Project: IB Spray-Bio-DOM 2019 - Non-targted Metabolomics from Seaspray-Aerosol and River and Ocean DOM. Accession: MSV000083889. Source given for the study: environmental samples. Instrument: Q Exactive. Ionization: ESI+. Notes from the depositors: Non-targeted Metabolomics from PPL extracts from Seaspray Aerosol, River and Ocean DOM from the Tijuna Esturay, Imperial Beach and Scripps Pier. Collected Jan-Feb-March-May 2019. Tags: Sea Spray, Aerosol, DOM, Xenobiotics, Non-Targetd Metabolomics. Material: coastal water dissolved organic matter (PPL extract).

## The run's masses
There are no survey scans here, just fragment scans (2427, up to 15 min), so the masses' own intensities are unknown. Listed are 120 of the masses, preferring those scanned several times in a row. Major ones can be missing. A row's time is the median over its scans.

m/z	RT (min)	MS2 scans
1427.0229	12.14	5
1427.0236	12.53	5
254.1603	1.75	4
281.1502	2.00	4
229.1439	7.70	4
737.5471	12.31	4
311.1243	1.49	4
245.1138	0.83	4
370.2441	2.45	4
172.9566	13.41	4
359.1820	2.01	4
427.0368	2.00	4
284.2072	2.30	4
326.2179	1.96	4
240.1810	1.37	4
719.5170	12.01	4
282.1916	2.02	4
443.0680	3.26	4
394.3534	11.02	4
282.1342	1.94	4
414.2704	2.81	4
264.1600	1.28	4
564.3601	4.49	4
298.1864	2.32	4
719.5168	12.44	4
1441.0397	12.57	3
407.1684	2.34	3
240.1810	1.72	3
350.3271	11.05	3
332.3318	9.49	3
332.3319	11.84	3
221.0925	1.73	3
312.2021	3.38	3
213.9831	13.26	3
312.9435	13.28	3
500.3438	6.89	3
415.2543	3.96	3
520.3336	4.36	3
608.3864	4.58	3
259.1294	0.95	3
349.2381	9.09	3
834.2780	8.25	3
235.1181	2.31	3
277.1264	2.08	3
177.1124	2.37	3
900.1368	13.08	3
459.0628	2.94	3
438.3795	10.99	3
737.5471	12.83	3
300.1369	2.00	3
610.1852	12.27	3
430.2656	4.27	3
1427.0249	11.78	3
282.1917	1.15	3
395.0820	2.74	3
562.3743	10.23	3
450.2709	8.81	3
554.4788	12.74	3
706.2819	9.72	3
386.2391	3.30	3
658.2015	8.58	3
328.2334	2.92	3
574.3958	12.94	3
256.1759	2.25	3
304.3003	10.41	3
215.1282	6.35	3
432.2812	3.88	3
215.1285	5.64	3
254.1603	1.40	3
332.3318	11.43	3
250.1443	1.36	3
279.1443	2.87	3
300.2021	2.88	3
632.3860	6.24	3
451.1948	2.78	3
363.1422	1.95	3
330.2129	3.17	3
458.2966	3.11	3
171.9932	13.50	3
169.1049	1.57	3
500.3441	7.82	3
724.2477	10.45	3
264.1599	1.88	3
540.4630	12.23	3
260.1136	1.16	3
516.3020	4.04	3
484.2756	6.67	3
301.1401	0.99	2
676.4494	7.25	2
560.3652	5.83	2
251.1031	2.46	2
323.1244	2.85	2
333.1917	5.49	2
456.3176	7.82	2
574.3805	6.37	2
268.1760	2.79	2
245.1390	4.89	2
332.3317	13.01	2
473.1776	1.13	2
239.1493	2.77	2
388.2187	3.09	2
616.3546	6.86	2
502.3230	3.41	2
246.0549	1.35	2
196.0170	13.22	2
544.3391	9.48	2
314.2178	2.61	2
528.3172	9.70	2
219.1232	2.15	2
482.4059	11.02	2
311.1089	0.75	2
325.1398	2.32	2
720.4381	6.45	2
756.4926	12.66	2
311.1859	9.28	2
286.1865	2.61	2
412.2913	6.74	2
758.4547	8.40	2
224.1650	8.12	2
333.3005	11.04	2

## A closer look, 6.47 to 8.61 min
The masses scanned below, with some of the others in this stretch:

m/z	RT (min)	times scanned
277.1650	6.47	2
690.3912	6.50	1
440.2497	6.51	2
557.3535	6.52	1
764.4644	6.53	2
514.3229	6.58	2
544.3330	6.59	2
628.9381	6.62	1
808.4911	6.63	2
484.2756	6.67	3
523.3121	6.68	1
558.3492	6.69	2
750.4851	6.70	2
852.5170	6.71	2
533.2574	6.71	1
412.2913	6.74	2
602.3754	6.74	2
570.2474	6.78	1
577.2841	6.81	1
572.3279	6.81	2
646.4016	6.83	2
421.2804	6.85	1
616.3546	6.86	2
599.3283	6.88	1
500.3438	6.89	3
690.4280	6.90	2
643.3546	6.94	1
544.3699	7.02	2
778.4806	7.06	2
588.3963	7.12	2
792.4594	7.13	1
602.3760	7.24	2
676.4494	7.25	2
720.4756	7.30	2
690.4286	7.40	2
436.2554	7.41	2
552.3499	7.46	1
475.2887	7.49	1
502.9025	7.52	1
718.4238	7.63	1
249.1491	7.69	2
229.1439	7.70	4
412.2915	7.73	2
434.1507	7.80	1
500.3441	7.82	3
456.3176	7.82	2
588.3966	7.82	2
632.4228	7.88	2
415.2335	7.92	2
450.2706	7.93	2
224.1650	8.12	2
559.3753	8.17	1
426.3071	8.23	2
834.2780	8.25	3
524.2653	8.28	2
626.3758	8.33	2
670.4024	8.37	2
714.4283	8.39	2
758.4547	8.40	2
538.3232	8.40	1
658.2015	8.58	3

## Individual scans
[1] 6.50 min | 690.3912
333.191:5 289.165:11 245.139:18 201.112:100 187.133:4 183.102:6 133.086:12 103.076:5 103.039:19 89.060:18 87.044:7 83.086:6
Assigned ions: 201.112 C10H17O4+, 103.039 C4H7O3+. Likely formula C30H56O16 ([M+NH4]+, ion C30H60NO16+).
Possible structures for C30H56O16 [M+NH4]+ (probability): O=C(O)CCCCCCC(=O)OCCOCCOCCOCCOCCOCCOCCOCCOCCOCCOCC(=O)O (in silico) 0.16; not listed 0.84

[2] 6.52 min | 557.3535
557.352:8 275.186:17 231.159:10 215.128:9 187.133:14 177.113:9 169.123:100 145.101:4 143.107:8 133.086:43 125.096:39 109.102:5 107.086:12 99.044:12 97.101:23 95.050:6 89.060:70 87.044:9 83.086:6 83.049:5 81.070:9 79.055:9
Fragments: 275.186 C14H27O5+, 187.133 C10H19O3+, 169.123 C10H17O2+, 125.096 C8H13O+, 97.101 C7H13+, 89.060 C4H9O2+. Likely formula C26H52O12 ([M+H]+, ion C26H53O12+). Likely class: Fatty Acyls.

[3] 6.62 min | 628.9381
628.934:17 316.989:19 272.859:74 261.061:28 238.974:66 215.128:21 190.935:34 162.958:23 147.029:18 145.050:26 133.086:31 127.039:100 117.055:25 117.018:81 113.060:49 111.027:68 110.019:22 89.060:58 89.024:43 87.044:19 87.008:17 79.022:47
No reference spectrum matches. No confident formula. Fragments with one fitting formula: 127.039 C6H7O3+, 117.018 C4H5O4+, 113.060 C6H9O2+, 89.060 C4H9O2+, 89.024 C3H5O3+.

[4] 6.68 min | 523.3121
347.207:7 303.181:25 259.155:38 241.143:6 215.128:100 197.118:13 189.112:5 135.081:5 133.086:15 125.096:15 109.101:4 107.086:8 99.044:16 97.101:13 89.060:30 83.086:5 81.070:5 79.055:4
Composition C25H47O11+; not identified further. Another ion of the same compound would help confirm this.

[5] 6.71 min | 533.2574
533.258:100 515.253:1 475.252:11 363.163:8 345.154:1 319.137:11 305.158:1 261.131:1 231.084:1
Fragments: 475.252 C21H40NaO10+, 363.163 C14H28NaO9+, 319.137 C12H24NaO8+, 305.158 C12H26NaO7+. Likely formula C23H42O12 ([M+Na]+, ion C23H42NaO12+). Likely class: Carboxylic acids and derivatives.

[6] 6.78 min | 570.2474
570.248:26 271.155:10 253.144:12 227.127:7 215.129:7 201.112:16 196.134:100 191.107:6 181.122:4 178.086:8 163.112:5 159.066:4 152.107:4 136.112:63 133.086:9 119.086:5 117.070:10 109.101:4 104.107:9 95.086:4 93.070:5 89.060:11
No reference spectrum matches. Ranked ion formulas (unconfirmed): C27H41NO10P+ 0.31. Fragments with one fitting formula: 136.112 C9H14N+, 117.070 C9H9+, 104.107 C5H14NO+, 89.060 C4H9O2+.

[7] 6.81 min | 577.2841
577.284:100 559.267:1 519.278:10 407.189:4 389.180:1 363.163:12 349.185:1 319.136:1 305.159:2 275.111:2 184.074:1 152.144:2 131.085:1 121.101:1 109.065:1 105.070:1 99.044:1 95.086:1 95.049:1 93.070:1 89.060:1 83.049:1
Fragments: 519.278 C23H44NaO11+, 407.189 C16H32NaO10+, 363.163 C14H28NaO9+, 305.159 C14H25O7+. Likely formula C25H46O13 ([M+Na]+, ion C25H46NaO13+). Likely class: Carboxylic acids and derivatives.

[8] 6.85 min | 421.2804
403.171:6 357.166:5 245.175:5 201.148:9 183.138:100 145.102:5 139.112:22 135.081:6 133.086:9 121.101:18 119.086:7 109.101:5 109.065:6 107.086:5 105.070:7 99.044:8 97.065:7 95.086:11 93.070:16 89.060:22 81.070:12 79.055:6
Composition C21H41O8+; not identified further. Another ion of the same compound would help confirm this.

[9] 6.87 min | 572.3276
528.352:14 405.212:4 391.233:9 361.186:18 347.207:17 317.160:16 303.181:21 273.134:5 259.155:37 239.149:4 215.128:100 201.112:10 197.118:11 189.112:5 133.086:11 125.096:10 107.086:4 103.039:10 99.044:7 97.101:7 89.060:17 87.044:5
Elutes with scan 7, and the two masses fit one molecule, C25H46O13, as [M+Na]+ there and [M+NH4]+ here. That would make the ion C25H50NO13+.

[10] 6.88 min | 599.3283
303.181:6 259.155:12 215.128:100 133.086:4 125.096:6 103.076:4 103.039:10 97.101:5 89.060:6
Composition C27H51O14+; not identified further. Another ion of the same compound would help confirm this.

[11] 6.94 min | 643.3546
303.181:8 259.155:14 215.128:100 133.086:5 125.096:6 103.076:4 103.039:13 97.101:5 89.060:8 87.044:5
Composition C29H55O15+; not identified further. Another ion of the same compound would help confirm this.

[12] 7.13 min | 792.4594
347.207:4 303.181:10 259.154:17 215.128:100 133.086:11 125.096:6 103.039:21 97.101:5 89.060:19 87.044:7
Assigned ions: 215.128 C11H19O4+, 103.039 C4H7O3+, 89.060 C4H9O2+. Likely formula C35H66O18 ([M+NH4]+, ion C35H70NO18+). Likely class: Carboxylic acids and derivatives.
Possible structures for C35H66O18 [M+NH4]+ (probability): O=C(O)CCCCCCCC(=O)OCCOCCOCCOCCOCCOCCOCCOCCOCCOCCOCCOCCOCC(=O)O (in silico) 0.15; not listed 0.85

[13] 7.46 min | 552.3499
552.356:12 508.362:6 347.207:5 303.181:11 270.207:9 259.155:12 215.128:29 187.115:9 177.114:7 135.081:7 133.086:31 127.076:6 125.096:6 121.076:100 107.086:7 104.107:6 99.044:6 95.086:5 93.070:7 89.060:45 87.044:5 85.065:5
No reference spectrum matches. No confident formula. Fragments with one fitting formula: 135.081 C9H11O+, 121.076 C7H9N2+, 107.086 C8H11+, 93.070 C7H9+, 89.060 C4H9O2+.

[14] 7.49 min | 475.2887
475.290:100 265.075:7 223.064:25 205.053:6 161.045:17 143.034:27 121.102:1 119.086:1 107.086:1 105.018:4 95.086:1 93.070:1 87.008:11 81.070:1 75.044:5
Likely formula C22H44O9 ([M+Na]+, ion C22H44NaO9+). Another ion of the same compound would help confirm this.

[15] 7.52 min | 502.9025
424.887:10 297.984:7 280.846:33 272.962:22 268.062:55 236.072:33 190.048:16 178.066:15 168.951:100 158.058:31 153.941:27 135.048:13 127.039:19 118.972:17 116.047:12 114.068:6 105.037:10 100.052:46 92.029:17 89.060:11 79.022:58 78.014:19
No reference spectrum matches. No confident formula. Fragments with one fitting formula: 127.039 C6H7O3+, 89.060 C4H9O2+.

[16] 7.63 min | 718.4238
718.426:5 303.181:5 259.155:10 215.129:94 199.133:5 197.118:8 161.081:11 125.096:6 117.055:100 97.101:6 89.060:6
Assigned ions: 259.155 C13H23O5+, 215.129 C11H19O4+, 197.118 C11H17O3+, 161.081 C7H13O4+, 125.096 C8H13O+, 117.055 C5H9O3+. Likely formula C32H60O16 ([M+NH4]+, ion C32H64NO16+). Likely class: Carboxylic acids and derivatives.
Possible structures for C32H60O16 [M+NH4]+ (probability): COC(=O)COCCOCCOCCOCCOCCOCCOCCOCCOCCOCCOC(=O)CCCCCCCC(=O)O (in silico) 0.10; not listed 0.90

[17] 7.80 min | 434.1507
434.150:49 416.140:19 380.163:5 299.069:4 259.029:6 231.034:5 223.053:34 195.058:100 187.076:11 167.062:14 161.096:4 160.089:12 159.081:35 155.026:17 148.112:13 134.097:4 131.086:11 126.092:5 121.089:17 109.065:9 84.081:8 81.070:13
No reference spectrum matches. Ranked ion formulas (unconfirmed): C20H30Cl2NO5+ 0.09. Precursor loses H2O to 416.140. Fragments with one fitting formula: 148.112 C10H14N+, 131.086 C10H11+, 109.065 C7H9O+, 84.081 C5H10N+, 81.070 C6H9+.

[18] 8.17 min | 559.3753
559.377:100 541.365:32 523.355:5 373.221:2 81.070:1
Fragments: 541.365 C32H49N2O5+, 523.355 C32H47N2O4+, 81.070 C6H9+. Best ion formula, uncertain: C32H51N2O6+.

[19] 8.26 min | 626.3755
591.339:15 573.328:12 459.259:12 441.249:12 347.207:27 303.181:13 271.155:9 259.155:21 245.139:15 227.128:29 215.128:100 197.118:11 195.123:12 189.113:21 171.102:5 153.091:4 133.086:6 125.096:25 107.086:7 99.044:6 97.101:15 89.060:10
Likely formula C29H52O13 ([M+NH4]+, ion C29H56NO13+). Likely class: Carboxylic acids and derivatives. A better scan would help confirm this.
Possible structures for C29H52O13 [M+NH4]+ (probability): O=C(O)CCCCCCCC(=O)OCCOCCOCCOCCOCCOCCOC(=O)CCCCCCC(=O)O (in silico) 0.17; not listed 0.83

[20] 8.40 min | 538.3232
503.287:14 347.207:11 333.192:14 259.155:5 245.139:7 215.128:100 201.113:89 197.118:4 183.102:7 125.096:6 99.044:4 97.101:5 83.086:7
Fragments: 503.287 C25H43O10+, 333.192 C16H29O7+, 215.128 C11H19O4+, 201.113 C10H17O4+. Likely formula C25H44O11 ([M+NH4]+, ion C25H48NO11+). Likely class: Carboxylic acids and derivatives.
Possible structures for C25H44O11 [M+NH4]+ (probability): O=C(O)CCCCCCCC(=O)OCCOCCOCCOCCOC(=O)CCCCCCC(=O)O (in silico) 0.15; not listed 0.85

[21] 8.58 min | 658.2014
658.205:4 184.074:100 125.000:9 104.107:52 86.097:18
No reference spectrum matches. No confident formula. Fragments with one fitting formula: 104.107 C5H14NO+, 86.097 C5H12N+.

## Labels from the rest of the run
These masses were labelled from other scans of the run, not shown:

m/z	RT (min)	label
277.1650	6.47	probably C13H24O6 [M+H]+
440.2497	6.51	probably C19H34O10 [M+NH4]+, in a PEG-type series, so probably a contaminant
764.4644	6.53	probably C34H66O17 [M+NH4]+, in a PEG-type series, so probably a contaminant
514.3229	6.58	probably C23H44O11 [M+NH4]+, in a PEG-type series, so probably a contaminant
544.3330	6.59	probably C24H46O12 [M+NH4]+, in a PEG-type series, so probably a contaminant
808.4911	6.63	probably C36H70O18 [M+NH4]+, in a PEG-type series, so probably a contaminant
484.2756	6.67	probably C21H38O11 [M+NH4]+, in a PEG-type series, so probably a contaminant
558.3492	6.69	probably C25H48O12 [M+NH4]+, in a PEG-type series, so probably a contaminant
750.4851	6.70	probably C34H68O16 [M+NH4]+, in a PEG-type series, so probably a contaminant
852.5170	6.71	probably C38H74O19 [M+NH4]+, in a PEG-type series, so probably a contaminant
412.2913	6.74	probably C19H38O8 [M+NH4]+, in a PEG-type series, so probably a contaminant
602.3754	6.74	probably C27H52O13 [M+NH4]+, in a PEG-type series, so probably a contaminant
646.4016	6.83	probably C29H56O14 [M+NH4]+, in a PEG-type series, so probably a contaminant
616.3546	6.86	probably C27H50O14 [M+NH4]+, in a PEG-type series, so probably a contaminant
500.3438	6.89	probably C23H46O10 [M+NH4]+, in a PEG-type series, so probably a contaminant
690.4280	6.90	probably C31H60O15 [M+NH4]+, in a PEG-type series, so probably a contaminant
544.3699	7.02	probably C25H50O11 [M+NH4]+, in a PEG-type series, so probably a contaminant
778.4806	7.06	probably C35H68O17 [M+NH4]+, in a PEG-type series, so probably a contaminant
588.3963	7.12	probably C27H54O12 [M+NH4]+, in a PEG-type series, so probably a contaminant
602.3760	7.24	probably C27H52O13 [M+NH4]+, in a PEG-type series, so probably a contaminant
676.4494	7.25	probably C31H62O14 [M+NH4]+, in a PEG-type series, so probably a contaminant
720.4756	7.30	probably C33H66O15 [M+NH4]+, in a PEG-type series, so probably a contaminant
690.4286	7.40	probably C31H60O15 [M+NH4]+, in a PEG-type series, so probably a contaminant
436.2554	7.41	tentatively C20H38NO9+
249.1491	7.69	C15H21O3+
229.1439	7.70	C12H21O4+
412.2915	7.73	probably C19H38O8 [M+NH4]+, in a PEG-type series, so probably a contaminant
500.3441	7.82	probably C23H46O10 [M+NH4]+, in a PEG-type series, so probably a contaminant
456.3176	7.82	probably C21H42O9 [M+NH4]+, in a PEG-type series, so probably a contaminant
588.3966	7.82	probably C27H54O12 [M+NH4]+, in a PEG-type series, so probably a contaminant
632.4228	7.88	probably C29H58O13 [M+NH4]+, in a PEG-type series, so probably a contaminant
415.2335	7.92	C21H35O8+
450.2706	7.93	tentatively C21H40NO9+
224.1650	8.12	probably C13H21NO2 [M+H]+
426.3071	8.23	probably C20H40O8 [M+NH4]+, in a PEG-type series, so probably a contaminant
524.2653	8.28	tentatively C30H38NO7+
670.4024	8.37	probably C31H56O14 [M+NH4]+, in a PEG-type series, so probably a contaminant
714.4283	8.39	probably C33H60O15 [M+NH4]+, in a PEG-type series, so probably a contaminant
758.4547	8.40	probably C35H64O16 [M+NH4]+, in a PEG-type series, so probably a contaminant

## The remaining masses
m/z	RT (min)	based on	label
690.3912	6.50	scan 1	probably C30H56O16 [M+NH4]+, in a PEG-type series, so probably a contaminant
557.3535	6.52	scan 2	probably C26H52O12 [M+H]+, in a PEG-type series, so probably a contaminant
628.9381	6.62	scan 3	not assigned
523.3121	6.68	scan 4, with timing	probably [M+H-H2O]+ of the molecule that gives 558.3492 (C25H48O12), in a PEG-type series, so probably a contaminant
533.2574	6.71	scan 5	probably C23H42O12 [M+Na]+
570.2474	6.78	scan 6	not assigned
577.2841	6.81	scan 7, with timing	probably [M+Na]+ of the molecule that gives 572.3279 (C25H46O13), in a PEG-type series, so probably a contaminant
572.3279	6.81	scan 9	probably C25H46O13 [M+NH4]+, in a PEG-type series, so probably a contaminant
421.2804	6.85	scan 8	probably C21H41O8+, in a PEG-type series, so probably a contaminant
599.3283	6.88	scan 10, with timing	probably [M+H]+ of the molecule that gives 616.3546 (C27H50O14), in a PEG-type series, so probably a contaminant
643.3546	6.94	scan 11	probably C29H55O15+
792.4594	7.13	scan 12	probably C35H66O18 [M+NH4]+, in a PEG-type series, so probably a contaminant
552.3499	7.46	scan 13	not assigned
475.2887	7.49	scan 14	probably C22H44O9 [M+Na]+
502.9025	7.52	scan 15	not assigned
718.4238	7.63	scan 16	probably C32H60O16 [M+NH4]+
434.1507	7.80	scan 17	not assigned
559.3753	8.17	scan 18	tentatively C32H51N2O6+
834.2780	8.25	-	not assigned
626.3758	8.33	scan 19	probably C29H52O13 [M+NH4]+, in a PEG-type series, so probably a contaminant
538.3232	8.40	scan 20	probably C25H44O11 [M+NH4]+, in a PEG-type series, so probably a contaminant
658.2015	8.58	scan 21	not assigned

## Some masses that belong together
- At 6.69 min, 2 masses probably come from one molecule, C25H48O12, in a PEG-type series, so probably a contaminant: 558.3492 [M+NH4]+ and 523.3121 [M+H-H2O]+.
- At 6.81 min, 2 masses probably come from one molecule, C25H46O13, in a PEG-type series, so probably a contaminant: 572.3279 [M+NH4]+ and 577.2841 [M+Na]+.
- At 6.86 min, 2 masses probably come from one molecule, C27H50O14, in a PEG-type series, so probably a contaminant: 616.3546 [M+NH4]+ and 599.3283 [M+H]+.